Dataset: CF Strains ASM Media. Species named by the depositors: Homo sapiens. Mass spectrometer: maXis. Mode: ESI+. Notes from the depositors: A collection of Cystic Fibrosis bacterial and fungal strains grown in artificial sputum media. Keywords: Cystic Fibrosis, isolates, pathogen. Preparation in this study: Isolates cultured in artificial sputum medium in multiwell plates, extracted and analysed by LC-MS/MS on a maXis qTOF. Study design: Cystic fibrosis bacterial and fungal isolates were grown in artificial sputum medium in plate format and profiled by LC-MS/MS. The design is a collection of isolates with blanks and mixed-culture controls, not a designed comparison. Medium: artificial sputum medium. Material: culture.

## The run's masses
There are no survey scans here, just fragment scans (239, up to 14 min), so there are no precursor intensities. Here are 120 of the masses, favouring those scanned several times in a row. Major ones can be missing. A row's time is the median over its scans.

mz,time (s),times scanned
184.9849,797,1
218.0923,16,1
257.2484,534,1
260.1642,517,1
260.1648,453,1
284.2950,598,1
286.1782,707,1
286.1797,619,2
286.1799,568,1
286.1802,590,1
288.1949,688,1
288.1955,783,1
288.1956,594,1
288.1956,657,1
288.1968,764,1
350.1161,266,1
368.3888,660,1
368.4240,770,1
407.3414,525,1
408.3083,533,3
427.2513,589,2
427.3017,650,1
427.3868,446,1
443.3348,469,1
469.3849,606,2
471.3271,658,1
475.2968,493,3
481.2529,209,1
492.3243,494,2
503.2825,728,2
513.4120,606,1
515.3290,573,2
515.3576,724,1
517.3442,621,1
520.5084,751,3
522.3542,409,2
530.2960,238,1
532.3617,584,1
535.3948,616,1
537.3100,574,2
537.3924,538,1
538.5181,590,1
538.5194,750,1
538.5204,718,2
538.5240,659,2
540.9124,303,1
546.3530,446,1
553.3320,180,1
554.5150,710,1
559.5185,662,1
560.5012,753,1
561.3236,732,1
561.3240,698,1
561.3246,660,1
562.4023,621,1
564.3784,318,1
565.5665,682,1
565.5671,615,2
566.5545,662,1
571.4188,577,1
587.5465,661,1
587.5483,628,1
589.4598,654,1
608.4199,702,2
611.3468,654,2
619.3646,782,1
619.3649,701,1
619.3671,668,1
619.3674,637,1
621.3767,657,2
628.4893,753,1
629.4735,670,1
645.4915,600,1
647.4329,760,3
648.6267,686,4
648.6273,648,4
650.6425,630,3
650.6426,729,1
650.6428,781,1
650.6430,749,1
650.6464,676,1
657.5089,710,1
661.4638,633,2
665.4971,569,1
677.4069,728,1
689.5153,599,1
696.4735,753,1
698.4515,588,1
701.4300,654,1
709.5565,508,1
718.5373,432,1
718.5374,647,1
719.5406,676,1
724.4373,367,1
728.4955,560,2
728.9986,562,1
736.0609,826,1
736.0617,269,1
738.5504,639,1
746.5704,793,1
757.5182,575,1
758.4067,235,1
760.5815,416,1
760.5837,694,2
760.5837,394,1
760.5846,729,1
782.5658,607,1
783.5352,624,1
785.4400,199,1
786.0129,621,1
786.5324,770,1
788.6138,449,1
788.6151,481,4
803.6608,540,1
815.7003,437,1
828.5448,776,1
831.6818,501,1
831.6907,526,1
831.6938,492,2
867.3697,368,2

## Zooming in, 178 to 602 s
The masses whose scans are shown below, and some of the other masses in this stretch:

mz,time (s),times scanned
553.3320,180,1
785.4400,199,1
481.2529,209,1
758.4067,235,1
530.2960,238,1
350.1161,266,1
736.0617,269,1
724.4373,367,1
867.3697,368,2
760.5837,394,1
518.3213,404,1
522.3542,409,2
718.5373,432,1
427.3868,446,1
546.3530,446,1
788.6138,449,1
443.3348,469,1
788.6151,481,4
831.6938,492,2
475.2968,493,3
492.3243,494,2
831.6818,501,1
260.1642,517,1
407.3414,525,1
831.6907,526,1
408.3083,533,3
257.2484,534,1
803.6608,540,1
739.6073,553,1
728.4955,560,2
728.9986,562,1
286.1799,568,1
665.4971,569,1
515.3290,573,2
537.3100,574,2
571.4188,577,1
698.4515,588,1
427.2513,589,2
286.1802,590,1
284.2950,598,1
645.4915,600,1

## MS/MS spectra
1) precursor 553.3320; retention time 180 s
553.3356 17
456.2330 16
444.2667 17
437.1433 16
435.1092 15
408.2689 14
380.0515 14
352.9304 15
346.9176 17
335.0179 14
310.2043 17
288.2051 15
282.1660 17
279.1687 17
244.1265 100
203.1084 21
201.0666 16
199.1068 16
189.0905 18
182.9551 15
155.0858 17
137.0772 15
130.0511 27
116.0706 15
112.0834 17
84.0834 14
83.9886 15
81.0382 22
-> Fragments with one fitting formula: 155.0858 C12H11+, 116.0706 C5H10NO2+.

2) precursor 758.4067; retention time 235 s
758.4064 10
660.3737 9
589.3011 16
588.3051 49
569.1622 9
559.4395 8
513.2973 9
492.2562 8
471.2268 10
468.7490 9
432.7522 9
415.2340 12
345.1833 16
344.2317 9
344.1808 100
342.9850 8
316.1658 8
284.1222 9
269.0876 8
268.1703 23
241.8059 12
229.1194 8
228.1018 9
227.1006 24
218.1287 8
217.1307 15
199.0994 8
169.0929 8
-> C37H56N7O10+; most likely C37H55N7O10 as [M+H]+. No structure assigned. A better scan would help confirm this.
Annotated peaks:
  758.4064 precursor
  559.4395 C36H55N4O+
  471.2268 C24H31N4O6+
  316.1658 C17H22N3O3+
  268.1703 C18H22NO+
  218.1287 C12H16N3O+
  217.1307 C8H17N4O3+
Possible structures for C37H55N7O10 [M+H]+ (probability):
  CC(NC(=O)C(N)C(C)C)C(=O)N1CCCC1C(=O)NC(Cc1ccccc1)C(=O)N1CCCC1C(=O)NC(CCC(=O)O)C(=O)NC(C(=O)O)C(C)C (in silico), p=0.16
  none of these, p=0.84

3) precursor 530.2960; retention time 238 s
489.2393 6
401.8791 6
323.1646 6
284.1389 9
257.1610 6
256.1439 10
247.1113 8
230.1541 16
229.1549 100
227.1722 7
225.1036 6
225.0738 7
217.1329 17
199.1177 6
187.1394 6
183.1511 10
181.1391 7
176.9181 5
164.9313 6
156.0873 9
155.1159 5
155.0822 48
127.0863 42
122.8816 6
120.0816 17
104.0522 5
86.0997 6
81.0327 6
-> Best ion formula, uncertain: C27H40N5O6+. A better scan would help confirm this.
Annotated peaks:
  323.1646 C21H23O3+
  284.1389 C16H18N3O2+
  257.1610 C11H21N4O3+
  256.1439 C15H18N3O+
  247.1113 C18H15O+
  230.1541 C15H20NO+
  229.1549 C11H21N2O3+
  225.1036 C14H13N2O+
  217.1329 C13H17N2O+
  199.1177 C8H15N4O2+
  155.0822 C7H11N2O2+
  127.0863 C6H11N2O+
  120.0816 C8H10N+
  81.0327 C5H5O+
Possible structures for C27H39N5O6 [M+H]+ (probability):
  CCC(C)C(NC(=O)C1CCCN1C(=O)C(Cc1ccccc1)NC(=O)C1CCCN1C(=O)CN)C(=O)O, p=0.10
  CC(C)CC(NC(=O)C1CCCN1C(=O)C(Cc1ccccc1)NC(=O)C1CCCN1C(=O)CN)C(=O)O, p=0.05
  none of these, p=0.85

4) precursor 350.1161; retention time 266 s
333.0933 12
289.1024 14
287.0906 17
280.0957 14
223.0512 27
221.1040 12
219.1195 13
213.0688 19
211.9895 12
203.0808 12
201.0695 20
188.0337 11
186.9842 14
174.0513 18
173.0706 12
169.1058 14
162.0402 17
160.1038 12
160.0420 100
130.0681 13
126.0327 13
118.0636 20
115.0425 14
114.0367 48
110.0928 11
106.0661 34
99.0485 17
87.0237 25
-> Tentatively Ampicillin, CC1(C)SC2C(NC(=O)C(N)c3ccccc3)C(=O)N2C1C(=O)O or a related isomer (C16H19N3O4S, [M+H]+).
Annotated peaks:
  333.0933 C16H17N2O4S+ (NH3 lost)
  289.1024 C15H17N2O2S+ (CH3NO2 lost)
  223.0512 C13H7N2O2+
  219.1195 C14H19S+
  213.0688 C9H13N2O2S+
  203.0808 C11H11N2O2+
  201.0695 C8H13N2O2S+
  188.0337 C10H6NO3+
  174.0513 C5H8N3O4+
  173.0706 C10H9N2O+
  169.1058 C10H17S+
  160.0420 C6H10NO2S+
  130.0681 C6H12NS+
  114.0367 C5H8NS+
  106.0661 C7H8N+

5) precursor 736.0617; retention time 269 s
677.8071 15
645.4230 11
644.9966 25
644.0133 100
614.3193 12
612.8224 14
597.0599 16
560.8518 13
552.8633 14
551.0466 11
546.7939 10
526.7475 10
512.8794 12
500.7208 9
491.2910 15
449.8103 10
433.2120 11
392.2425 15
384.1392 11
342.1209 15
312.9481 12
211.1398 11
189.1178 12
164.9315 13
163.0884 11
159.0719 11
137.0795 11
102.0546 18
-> Precursor loses C3H9NO2 to 644.9966. Fragments with one fitting formula: 102.0546 C4H8NO2+.

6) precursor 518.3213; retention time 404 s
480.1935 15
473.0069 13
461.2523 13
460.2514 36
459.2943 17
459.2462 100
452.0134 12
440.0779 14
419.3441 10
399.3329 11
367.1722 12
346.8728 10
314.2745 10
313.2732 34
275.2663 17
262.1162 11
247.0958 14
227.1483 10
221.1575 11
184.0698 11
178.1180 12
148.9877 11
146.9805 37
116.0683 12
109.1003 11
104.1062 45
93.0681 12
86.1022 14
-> Likely the lipid LPC 16:0 (C24H50NO7P, [M+Na]+).
Annotated peaks:
  459.2462 C21H41NaO7P+ (C3H9N lost)
  313.2732 C19H37O3+
  262.1162 C9H22NNaO4P+
  146.9805 C2H5NaO4P+
  109.1003 C8H13+
  104.1062 C5H14NO+

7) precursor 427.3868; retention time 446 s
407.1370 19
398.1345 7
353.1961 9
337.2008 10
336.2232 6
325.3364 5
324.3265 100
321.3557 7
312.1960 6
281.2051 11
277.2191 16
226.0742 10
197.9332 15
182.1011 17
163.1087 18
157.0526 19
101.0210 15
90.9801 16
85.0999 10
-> The ion is C25H51N2O3+. A better scan would help confirm this.

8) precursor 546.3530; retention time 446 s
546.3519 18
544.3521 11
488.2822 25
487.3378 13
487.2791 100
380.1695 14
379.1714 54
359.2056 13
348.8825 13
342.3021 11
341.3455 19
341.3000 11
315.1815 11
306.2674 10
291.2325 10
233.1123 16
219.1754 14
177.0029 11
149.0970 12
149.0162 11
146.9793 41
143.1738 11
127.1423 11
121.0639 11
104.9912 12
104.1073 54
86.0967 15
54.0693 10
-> Likely the lipid LPC 18:0 (C26H54NO7P, [M+Na]+).
Annotated peaks:
  546.3519 precursor
  487.2791 C23H45NaO7P+ (C3H9N lost)
  342.3021 C20H40NO3+
  291.2325 C19H31O2+
  219.1754 C15H23O+
  149.0970 C10H13O+
  121.0639 C8H9O+
  104.1073 C5H14NO+
  86.0967 C5H12N+

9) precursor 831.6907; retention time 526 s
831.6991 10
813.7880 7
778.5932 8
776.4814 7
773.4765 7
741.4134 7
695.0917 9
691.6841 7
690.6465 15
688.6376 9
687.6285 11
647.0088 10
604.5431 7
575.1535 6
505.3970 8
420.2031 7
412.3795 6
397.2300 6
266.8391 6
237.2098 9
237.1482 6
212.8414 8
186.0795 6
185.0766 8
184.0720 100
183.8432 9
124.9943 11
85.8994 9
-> Best ion formula, uncertain: C47H96N2O7P+. A better scan would help confirm this.
Annotated peaks:
  831.6991 precursor
  688.6376 C41H87NO4P+
  604.5431 C35H75NO4P+
  412.3795 C25H50NO3+
  237.1482 C14H21O3+
  184.0720 C5H15NO4P+

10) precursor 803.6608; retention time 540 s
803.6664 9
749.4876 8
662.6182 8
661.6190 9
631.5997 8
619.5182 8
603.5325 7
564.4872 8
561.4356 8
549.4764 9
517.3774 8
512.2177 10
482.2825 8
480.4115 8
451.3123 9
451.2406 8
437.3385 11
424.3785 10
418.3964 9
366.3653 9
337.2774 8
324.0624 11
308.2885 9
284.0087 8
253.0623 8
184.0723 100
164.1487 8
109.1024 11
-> Best ion formula, uncertain: C45H92N2O7P+. A better scan would help confirm this.
Annotated peaks:
  803.6664 precursor
  662.6182 C39H85NO4P+
  619.5182 C34H72N2O5P+
  561.4356 C30H62N2O5P+
  517.3774 C27H54N2O5P+
  424.3785 C26H50NO3+
  184.0723 C5H15NO4P+
  109.1024 C8H13+

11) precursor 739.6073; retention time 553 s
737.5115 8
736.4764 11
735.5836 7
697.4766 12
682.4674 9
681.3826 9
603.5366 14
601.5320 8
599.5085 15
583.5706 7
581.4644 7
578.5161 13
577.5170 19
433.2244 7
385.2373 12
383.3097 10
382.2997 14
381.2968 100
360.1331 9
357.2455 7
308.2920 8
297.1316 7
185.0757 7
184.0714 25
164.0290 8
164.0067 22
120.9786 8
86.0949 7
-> The ion is C42H84NaO8+. A better scan would help confirm this.
Annotated peaks:
  583.5706 C37H75O4+
  577.5170 C35H70NaO4+

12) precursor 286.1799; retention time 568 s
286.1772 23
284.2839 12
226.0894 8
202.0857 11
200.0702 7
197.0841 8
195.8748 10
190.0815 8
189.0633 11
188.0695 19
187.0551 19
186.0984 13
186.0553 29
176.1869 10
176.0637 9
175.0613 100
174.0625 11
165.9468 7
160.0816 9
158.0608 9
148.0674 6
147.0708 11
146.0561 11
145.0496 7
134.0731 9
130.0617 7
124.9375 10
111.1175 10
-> C18H24NO2+; most likely C18H23NO2 as [M+H]+. No structure assigned.

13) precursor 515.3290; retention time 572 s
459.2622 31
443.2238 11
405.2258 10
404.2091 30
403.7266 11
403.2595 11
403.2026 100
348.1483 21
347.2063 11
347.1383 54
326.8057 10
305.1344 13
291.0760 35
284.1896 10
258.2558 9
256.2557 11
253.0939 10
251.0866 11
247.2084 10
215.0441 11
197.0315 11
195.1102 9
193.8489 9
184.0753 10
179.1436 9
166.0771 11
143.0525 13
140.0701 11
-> Best ion formula, uncertain: C31H48O4P+. A better scan would help confirm this.
Annotated peaks:
  459.2622 C27H40O4P+ (C4H8 lost)
  403.2026 C23H32O4P+
  347.1383 C19H24O4P+
  291.0760 C15H16O4P+
  179.1436 C12H19O+

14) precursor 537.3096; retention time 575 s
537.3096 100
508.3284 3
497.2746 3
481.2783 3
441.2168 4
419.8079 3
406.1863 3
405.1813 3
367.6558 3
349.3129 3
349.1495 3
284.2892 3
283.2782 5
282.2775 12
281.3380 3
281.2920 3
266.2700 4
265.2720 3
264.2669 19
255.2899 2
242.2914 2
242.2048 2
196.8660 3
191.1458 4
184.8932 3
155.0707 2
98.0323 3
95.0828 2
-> Best ion formula, uncertain: C33H42N2NaO3+. This ion alone may not settle the call.

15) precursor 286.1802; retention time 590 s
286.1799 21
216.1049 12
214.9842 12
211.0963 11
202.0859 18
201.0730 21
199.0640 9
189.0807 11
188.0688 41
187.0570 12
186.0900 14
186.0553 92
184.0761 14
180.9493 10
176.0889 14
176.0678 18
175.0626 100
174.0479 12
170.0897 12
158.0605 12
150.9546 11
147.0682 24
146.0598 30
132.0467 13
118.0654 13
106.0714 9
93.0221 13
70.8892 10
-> C18H24NO2+; most likely C18H23NO2 as [M+H]+. No structure assigned.
Annotated peaks:
  286.1799 precursor
  202.0859 C12H12NO2+ (C6H12 lost)
  186.0900 C12H12NO+
  186.0553 C11H8NO2+
  184.0761 C12H10NO+
  158.0605 C10H8NO+
  146.0598 C9H8NO+
  118.0654 C8H8N+
Possible structures for C18H23NO2 [M+H]+ (probability):
  1-hydroxy-2-(non-1-en-1-yl)quinolin-4-one, CCCCCCCC=Cc1cc(=O)c2ccccc2n1O, p=0.19
  none of these, p=0.81

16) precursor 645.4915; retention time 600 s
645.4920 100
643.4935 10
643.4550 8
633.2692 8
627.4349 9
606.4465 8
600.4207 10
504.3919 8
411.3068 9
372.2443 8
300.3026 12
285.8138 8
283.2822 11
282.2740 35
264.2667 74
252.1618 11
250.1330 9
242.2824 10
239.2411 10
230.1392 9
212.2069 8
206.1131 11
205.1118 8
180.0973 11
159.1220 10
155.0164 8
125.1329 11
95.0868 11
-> Fragments with one fitting formula: 125.1329 C9H17+, 95.0868 C7H11+.

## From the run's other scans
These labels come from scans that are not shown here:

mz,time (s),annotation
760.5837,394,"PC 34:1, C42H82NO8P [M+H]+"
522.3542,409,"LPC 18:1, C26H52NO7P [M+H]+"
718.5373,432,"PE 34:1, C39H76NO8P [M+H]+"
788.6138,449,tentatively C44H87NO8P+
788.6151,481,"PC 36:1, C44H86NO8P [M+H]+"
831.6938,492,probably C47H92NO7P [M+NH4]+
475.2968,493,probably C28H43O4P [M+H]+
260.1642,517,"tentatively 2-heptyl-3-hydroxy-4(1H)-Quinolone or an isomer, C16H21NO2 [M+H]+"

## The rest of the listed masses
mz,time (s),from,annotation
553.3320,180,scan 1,not assigned
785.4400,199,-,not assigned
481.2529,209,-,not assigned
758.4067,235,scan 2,probably C37H55N7O10 [M+H]+
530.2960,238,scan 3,tentatively C27H40N5O6+
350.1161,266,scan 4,"tentatively Ampicillin or an isomer, C16H19N3O4S [M+H]+"
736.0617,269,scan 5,not assigned
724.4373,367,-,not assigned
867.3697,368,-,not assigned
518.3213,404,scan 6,"likely LPC 16:0, C24H50NO7P [M+Na]+"
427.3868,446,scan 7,probably C25H51N2O3+
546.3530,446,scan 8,"likely LPC 18:0, C26H54NO7P [M+Na]+"
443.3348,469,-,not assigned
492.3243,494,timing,probably [M+NH4]+ of the molecule that gives 475.2968 (C28H43O4P)
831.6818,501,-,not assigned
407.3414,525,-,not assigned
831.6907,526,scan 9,tentatively C47H96N2O7P+
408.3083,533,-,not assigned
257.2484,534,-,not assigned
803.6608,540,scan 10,tentatively C45H92N2O7P+
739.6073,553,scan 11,probably C42H84NaO8+
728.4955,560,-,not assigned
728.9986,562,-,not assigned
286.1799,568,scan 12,probably C18H23NO2 [M+H]+
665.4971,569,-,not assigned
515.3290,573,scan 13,tentatively C31H48O4P+
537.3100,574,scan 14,tentatively C33H42N2NaO3+
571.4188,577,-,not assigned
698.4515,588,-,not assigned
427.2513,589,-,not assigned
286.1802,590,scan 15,probably C18H23NO2 [M+H]+
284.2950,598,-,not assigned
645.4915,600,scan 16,not assigned

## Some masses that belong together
- At 493 s, 2 masses probably come from one molecule, C28H43O4P: 475.2968 [M+H]+ and 492.3243 [M+NH4]+.